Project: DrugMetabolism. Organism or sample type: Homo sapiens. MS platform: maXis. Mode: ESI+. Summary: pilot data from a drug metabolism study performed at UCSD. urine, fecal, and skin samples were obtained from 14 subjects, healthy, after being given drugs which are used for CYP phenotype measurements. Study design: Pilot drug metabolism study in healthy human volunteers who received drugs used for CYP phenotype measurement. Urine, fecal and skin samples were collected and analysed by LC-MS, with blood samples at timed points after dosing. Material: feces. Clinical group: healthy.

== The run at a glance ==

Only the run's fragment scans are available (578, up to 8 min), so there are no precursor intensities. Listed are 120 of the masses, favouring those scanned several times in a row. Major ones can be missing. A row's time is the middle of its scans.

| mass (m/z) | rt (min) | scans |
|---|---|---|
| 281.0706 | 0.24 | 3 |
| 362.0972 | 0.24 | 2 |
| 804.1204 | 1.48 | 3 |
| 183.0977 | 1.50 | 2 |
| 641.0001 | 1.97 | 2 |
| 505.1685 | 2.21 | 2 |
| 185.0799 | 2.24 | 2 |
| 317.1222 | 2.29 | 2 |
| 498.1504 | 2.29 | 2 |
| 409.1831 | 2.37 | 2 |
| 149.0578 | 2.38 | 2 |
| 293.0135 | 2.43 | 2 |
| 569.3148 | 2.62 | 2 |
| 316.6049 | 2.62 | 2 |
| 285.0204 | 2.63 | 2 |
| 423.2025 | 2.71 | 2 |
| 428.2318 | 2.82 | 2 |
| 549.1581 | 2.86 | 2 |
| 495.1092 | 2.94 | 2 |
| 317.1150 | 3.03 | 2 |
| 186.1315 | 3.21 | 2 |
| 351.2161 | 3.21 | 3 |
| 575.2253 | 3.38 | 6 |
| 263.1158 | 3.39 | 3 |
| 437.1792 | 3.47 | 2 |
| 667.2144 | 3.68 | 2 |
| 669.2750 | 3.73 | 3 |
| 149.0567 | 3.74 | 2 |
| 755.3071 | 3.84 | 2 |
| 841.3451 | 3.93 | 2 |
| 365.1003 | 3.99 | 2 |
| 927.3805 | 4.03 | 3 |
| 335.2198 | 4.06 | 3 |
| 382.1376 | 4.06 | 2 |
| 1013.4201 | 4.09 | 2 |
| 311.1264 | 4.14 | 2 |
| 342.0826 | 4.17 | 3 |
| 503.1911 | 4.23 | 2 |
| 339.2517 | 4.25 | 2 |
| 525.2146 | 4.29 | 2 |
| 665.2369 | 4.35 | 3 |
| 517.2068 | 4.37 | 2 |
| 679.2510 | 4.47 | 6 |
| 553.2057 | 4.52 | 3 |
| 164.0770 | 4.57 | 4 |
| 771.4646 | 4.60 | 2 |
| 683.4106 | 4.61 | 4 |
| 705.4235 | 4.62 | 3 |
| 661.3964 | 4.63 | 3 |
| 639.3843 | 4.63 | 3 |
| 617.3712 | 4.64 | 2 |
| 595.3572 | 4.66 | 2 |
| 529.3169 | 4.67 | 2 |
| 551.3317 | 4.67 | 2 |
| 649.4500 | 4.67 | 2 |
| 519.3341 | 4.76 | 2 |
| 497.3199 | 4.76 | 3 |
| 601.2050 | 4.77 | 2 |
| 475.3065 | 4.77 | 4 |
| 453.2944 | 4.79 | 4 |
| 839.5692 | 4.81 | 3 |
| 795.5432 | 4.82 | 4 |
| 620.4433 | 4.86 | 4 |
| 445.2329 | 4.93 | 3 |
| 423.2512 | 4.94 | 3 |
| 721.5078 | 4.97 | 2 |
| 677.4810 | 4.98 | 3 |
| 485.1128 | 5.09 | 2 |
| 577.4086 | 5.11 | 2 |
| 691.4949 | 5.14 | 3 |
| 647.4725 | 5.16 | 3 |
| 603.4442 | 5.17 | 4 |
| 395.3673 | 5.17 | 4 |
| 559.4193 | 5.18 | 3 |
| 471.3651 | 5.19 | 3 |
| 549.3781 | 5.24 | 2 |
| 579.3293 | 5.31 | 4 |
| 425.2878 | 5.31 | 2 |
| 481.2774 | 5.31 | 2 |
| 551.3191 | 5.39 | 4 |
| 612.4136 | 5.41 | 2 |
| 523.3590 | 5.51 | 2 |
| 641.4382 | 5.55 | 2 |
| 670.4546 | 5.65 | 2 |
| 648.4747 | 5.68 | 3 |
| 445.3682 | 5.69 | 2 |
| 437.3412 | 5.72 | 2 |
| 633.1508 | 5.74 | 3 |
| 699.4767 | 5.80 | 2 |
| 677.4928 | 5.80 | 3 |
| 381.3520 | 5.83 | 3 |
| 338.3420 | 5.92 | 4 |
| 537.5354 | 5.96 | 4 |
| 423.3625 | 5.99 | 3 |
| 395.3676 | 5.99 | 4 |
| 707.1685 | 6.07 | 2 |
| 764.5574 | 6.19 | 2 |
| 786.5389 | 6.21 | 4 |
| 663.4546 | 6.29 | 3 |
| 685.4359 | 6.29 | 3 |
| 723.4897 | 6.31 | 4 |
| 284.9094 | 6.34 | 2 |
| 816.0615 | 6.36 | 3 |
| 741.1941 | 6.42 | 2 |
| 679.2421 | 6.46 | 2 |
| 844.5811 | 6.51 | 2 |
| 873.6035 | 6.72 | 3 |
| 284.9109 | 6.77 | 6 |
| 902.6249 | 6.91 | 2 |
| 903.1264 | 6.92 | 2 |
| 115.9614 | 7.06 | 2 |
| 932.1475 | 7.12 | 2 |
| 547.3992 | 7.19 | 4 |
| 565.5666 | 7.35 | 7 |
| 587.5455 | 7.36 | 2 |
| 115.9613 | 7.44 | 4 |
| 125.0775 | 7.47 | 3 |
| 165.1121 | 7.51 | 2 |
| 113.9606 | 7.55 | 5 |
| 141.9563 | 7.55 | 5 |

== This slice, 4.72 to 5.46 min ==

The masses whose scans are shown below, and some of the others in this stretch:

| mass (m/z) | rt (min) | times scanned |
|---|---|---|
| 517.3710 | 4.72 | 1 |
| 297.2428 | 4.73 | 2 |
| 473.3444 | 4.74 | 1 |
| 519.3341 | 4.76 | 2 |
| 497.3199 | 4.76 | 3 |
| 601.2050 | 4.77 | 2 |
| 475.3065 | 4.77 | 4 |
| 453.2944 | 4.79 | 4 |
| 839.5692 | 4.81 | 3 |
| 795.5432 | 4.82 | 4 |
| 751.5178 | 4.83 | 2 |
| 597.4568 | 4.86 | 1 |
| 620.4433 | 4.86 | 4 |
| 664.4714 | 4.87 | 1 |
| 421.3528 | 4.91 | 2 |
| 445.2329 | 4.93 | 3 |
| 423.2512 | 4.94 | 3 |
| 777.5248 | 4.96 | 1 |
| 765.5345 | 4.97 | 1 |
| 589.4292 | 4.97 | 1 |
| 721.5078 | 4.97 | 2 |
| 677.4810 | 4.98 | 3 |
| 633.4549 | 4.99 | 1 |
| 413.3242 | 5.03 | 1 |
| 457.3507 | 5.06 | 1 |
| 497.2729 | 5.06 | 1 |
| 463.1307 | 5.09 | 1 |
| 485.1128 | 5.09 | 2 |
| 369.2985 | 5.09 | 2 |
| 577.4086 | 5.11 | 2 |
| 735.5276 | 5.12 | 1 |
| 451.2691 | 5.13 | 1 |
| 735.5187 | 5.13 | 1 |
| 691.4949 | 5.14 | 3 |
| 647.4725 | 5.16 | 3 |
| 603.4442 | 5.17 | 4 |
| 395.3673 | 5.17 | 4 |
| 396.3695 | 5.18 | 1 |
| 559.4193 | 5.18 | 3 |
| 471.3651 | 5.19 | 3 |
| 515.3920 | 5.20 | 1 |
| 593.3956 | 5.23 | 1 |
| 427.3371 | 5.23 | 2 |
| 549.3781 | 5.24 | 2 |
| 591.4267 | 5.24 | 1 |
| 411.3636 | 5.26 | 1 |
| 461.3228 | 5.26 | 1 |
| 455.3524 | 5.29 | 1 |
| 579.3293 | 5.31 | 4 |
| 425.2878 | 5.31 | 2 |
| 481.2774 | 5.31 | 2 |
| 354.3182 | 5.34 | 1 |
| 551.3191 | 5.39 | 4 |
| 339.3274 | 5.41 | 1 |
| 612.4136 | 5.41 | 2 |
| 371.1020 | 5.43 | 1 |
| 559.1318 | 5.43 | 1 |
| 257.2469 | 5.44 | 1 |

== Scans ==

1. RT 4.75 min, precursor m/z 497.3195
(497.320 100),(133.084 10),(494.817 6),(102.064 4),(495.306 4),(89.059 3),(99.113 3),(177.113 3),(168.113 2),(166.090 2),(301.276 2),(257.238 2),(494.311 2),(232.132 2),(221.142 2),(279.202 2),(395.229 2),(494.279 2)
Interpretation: By mass alone: 89.059 C4H9O2+.

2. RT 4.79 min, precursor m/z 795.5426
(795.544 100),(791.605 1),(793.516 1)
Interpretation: Ion formula probably C39H80NaO14+. This ion alone may not settle the call.

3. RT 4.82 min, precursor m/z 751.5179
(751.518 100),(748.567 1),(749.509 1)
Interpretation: Ion formula C37H76NaO13+; adduct and structure open. This ion alone may not settle the call.

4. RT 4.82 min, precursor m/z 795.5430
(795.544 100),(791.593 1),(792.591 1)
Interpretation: Ion formula probably C39H80NaO14+. This ion alone may not settle the call.

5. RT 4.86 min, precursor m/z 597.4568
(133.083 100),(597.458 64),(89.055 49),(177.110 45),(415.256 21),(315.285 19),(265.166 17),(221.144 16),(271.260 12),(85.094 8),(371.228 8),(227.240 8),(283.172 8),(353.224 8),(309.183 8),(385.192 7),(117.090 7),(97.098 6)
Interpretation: C31H65O10+; most likely C31H64O10 as [M+H]+. No structure assigned.

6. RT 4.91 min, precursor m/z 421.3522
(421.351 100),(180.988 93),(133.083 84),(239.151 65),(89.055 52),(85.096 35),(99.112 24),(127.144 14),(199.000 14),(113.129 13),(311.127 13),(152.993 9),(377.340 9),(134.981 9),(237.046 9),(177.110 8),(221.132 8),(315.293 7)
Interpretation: Ion formula C23H49O6+; adduct and structure open. This scan alone may not settle the call. Some main peaks are unassigned, so the spectrum may be mixed.

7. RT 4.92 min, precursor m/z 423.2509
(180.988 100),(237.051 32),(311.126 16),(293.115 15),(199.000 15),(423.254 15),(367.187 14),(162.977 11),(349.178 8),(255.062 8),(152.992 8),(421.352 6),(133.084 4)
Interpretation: [M+H]+ of C20H39O7P, probably dibutyl 2-dibutoxyphosphorylbutanedioate, CCCCOC(=O)CC(C(=O)OCCCC)P(=O)(OCCCC)OCCCC.
Peaks:
133.084 C6H13O3+
162.977 C4H4O5P+
180.988 C4H6O6P+
237.051 C8H14O6P+
255.062 C8H16O7P+
293.115 C12H22O6P+
311.126 C12H24O7P+
349.178 C16H30O6P+
367.187 C16H32O7P+
423.254 precursor
Possible structures for C20H39O7P [M+H]+ (probability):
dibutyl 2-dibutoxyphosphorylbutanedioate, CCCCOC(=O)CC(C(=O)OCCCC)P(=O)(OCCCC)OCCCC, p=0.76
other, p=0.24

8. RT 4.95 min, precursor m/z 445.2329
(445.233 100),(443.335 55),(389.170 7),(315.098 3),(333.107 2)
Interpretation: Comes out with scan 7, and together they fit one molecule, C20H39O7P, as [M+H]+ there and [M+Na]+ here. The ion is then C20H39NaO7P+.

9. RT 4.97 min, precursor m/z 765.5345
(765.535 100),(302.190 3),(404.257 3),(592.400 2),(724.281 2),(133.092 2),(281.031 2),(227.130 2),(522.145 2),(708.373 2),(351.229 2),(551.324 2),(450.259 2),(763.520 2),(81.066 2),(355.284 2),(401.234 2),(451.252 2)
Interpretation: Ion formula probably C42H79NaO8P+. This ion alone may not settle the call.

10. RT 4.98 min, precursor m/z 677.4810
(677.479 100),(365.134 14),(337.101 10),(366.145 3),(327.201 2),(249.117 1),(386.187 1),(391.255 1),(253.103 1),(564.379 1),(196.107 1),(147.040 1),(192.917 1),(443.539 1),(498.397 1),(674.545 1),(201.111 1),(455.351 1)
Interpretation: Ion formula C34H70NaO11+; adduct and structure open. This ion alone may not settle the call.

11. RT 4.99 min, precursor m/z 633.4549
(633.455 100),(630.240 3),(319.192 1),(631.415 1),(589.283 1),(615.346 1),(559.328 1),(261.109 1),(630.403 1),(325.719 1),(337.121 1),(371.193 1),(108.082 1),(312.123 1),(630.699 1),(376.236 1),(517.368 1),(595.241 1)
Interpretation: Ion formula probably C32H66NaO10+. This ion alone may not settle the call.

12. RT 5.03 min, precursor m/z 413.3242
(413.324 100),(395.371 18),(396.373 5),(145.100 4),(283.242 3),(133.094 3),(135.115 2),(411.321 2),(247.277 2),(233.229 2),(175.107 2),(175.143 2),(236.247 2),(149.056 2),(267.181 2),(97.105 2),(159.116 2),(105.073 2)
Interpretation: Ion formula probably C22H46NaO5+. This ion alone may not settle the call.

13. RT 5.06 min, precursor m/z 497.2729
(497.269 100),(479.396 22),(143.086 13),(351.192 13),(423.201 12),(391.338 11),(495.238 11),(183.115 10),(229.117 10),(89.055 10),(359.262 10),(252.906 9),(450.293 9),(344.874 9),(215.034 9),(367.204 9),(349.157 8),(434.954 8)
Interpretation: Ion formula C24H42NaO9+; adduct and structure open. This ion alone may not settle the call.

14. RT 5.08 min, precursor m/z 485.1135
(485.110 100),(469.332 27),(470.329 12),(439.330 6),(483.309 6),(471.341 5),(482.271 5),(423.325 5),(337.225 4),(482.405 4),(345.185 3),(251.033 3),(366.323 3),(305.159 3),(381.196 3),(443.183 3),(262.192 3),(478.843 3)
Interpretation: Ion formula probably C23H21F3N2NaO3S+. This ion alone may not settle the call.

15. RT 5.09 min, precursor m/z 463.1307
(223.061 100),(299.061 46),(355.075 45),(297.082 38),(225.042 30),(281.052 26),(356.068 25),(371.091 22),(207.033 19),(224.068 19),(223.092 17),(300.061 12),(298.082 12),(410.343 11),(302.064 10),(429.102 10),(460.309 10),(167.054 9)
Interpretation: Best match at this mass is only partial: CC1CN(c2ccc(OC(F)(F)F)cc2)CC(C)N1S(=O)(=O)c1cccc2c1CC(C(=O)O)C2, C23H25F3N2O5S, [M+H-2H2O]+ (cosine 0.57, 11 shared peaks).

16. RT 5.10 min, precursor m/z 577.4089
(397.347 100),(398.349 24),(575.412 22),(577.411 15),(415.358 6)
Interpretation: Ion formula probably C34H57O7+. This scan alone may not settle the call.
Peaks:
397.347 C28H45O+
415.358 C28H47O2+
577.411 precursor
Possible structures for C34H56O7 [M+H]+ (probability):
CC1CCC2(CC3CC4C5CCC6CC(OC7OC(CO)C(O)C(O)C7O)CCC6(C)C5CCC4(C)C3C2C)OC1, p=0.16
CC(C)C(C)CCC(C)C1CCC2C3CC=C4CC(OC5OC(CO)C(O)C(O)C5O)CCC4(C)C3C(=O)CC12C, p=0.10
other, p=0.74

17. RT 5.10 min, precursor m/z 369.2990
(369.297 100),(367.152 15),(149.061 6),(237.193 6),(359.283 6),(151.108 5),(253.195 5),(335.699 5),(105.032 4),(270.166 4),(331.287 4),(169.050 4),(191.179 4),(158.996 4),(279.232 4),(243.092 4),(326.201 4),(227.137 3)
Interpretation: Ion formula probably C22H41O4+. This scan alone may not settle the call.

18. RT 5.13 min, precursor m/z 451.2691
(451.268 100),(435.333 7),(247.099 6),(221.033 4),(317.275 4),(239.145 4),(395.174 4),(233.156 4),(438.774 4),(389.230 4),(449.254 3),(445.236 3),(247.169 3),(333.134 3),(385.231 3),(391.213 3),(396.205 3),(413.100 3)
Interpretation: Ion formula probably C23H40NaO7+. This ion alone may not settle the call.

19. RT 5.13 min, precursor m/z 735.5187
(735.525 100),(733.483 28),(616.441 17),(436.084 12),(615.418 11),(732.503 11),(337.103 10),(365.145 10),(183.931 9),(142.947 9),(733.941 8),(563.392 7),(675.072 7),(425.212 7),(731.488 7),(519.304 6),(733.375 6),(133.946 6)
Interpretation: Ion formula probably C37H76NaO12+. This ion alone may not settle the call.

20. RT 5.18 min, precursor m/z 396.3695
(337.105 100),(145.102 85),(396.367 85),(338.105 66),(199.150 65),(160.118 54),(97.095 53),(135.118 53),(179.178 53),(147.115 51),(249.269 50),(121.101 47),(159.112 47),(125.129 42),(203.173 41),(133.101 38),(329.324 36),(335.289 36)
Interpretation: Ion formula probably C29H47+. What was isolated is the M+1 isotope of that ion.

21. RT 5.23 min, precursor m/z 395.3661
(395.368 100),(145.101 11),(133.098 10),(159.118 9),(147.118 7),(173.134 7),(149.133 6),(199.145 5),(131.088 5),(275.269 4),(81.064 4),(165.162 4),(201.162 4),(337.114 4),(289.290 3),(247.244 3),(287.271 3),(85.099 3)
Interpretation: Ion formula probably C29H47+.

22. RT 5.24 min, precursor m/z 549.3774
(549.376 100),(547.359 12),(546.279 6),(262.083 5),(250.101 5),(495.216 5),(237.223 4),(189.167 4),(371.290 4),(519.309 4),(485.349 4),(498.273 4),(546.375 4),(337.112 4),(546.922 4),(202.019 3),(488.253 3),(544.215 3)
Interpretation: Ion formula probably C32H53O7+. This scan alone may not settle the call.

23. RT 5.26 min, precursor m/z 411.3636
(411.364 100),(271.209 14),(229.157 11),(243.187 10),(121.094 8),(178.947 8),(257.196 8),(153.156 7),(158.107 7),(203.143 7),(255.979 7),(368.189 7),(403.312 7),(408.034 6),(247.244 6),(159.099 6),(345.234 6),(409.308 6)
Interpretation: Ion formula probably C29H47O+. This scan alone may not settle the call.

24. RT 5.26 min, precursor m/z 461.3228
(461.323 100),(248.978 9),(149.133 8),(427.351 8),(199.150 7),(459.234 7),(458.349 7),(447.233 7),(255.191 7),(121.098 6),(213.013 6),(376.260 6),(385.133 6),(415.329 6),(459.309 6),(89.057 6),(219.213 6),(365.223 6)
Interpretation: Ion formula probably C28H45O5+. This scan alone may not settle the call.

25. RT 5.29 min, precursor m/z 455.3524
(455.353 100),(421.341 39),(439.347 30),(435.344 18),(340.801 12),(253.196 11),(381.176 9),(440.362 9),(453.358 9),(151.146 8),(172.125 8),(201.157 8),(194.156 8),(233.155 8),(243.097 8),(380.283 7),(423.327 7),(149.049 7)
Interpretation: Ion formula probably C30H47O3+.

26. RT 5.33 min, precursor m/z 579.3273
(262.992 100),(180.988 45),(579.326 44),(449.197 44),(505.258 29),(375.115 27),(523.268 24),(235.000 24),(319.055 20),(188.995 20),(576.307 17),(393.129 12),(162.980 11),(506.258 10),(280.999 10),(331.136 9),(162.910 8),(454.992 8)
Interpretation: Ion formula probably C28H52O10P+. This ion alone may not settle the call.
Peaks:
162.980 C4H4O5P+
180.988 C4H6O6P+
188.995 C6H6O5P+
262.992 C8H8O8P+
393.129 C16H26O9P+
505.258 C24H42O9P+
523.268 C24H44O10P+
579.326 precursor

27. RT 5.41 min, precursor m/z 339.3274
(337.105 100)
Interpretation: Ion formula C22H43O2+; adduct and structure open. This scan alone may not settle the call. Some main peaks are unassigned, so the spectrum may be mixed.

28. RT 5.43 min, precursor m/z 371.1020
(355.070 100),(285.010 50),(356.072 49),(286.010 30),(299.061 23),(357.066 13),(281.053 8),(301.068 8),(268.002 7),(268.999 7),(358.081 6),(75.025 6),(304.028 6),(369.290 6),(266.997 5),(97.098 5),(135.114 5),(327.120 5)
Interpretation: Likely siloxane background ion.

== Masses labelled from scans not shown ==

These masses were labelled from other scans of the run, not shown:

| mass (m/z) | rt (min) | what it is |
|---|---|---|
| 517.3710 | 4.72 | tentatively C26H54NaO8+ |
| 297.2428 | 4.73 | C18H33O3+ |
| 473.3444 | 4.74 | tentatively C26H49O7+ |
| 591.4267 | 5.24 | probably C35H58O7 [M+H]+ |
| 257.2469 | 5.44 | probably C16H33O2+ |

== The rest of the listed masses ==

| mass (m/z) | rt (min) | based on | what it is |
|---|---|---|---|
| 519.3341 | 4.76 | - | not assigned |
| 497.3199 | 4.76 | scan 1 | not assigned |
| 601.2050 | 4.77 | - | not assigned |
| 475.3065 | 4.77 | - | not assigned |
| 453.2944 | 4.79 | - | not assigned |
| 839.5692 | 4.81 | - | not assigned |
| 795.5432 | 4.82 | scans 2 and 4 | tentatively C39H80NaO14+ |
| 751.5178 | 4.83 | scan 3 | probably C37H76NaO13+ |
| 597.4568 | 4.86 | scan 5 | probably C31H64O10 [M+H]+ |
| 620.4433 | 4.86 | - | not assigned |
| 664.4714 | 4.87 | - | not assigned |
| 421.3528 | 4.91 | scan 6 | probably C23H49O6+ (the spectrum may be mixed) |
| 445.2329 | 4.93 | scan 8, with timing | probably [M+Na]+ of the molecule that gives 423.2512 (likely dibutyl 2-dibutoxyphosphorylbutanedioate), usually a lab contaminant |
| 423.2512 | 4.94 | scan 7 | likely dibutyl 2-dibutoxyphosphorylbutanedioate, C20H39O7P [M+H]+, usually a lab contaminant |
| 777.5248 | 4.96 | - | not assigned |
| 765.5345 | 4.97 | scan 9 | tentatively C42H79NaO8P+ |
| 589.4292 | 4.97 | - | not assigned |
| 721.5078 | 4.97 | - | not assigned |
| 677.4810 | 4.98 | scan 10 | probably C34H70NaO11+ |
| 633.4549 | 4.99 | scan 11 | tentatively C32H66NaO10+ |
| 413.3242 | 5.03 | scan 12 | tentatively C22H46NaO5+ |
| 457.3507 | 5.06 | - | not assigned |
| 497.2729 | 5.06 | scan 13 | probably C24H42NaO9+ |
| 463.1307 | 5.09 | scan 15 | not assigned |
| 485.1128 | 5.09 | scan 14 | tentatively C23H21F3N2NaO3S+ |
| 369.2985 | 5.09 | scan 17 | tentatively C22H41O4+ |
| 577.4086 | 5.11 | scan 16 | tentatively C34H57O7+ |
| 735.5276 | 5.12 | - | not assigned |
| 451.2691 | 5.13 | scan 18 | tentatively C23H40NaO7+ |
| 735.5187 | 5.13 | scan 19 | tentatively C37H76NaO12+, in a PEG-type series, so probably a contaminant |
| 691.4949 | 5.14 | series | likely a PEG-type polymer or detergent, one of a series with steps of C2H4O |
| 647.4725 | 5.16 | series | likely a PEG-type polymer or detergent, one of a series with steps of C2H4O |
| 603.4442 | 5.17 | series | likely a PEG-type polymer or detergent, one of a series with steps of C2H4O |
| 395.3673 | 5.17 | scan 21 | tentatively C29H47+ |
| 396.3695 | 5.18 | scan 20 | perhaps an isotope peak of C29H47+ |
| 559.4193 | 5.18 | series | likely a PEG-type polymer or detergent, one of a series with steps of C2H4O |
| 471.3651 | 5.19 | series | likely a PEG-type polymer or detergent, one of a series with steps of C2H4O |
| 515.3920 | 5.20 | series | likely a PEG-type polymer or detergent, one of a series with steps of C2H4O |
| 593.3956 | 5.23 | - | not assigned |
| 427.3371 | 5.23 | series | likely a PEG-type polymer or detergent, one of a series with steps of C2H4O |
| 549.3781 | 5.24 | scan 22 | tentatively C32H53O7+ |
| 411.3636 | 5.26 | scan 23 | tentatively C29H47O+ |
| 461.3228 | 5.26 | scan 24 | tentatively C28H45O5+ |
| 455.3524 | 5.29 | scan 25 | tentatively C30H47O3+ |
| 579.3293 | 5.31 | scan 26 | tentatively C28H52O10P+ |
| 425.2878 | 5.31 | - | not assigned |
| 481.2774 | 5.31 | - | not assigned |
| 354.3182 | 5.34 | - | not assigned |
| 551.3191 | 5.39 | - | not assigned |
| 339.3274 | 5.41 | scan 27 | probably C22H43O2+ (the spectrum may be mixed) |
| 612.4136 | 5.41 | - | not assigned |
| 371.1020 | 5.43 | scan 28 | probably a siloxane background ion |
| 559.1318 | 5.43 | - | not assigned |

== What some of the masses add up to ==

- At 4.94 min, 2 masses probably come from one molecule, likely dibutyl 2-dibutoxyphosphorylbutanedioate (C20H39O7P), usually a lab contaminant: 423.2512 [M+H]+ and 445.2329 [M+Na]+.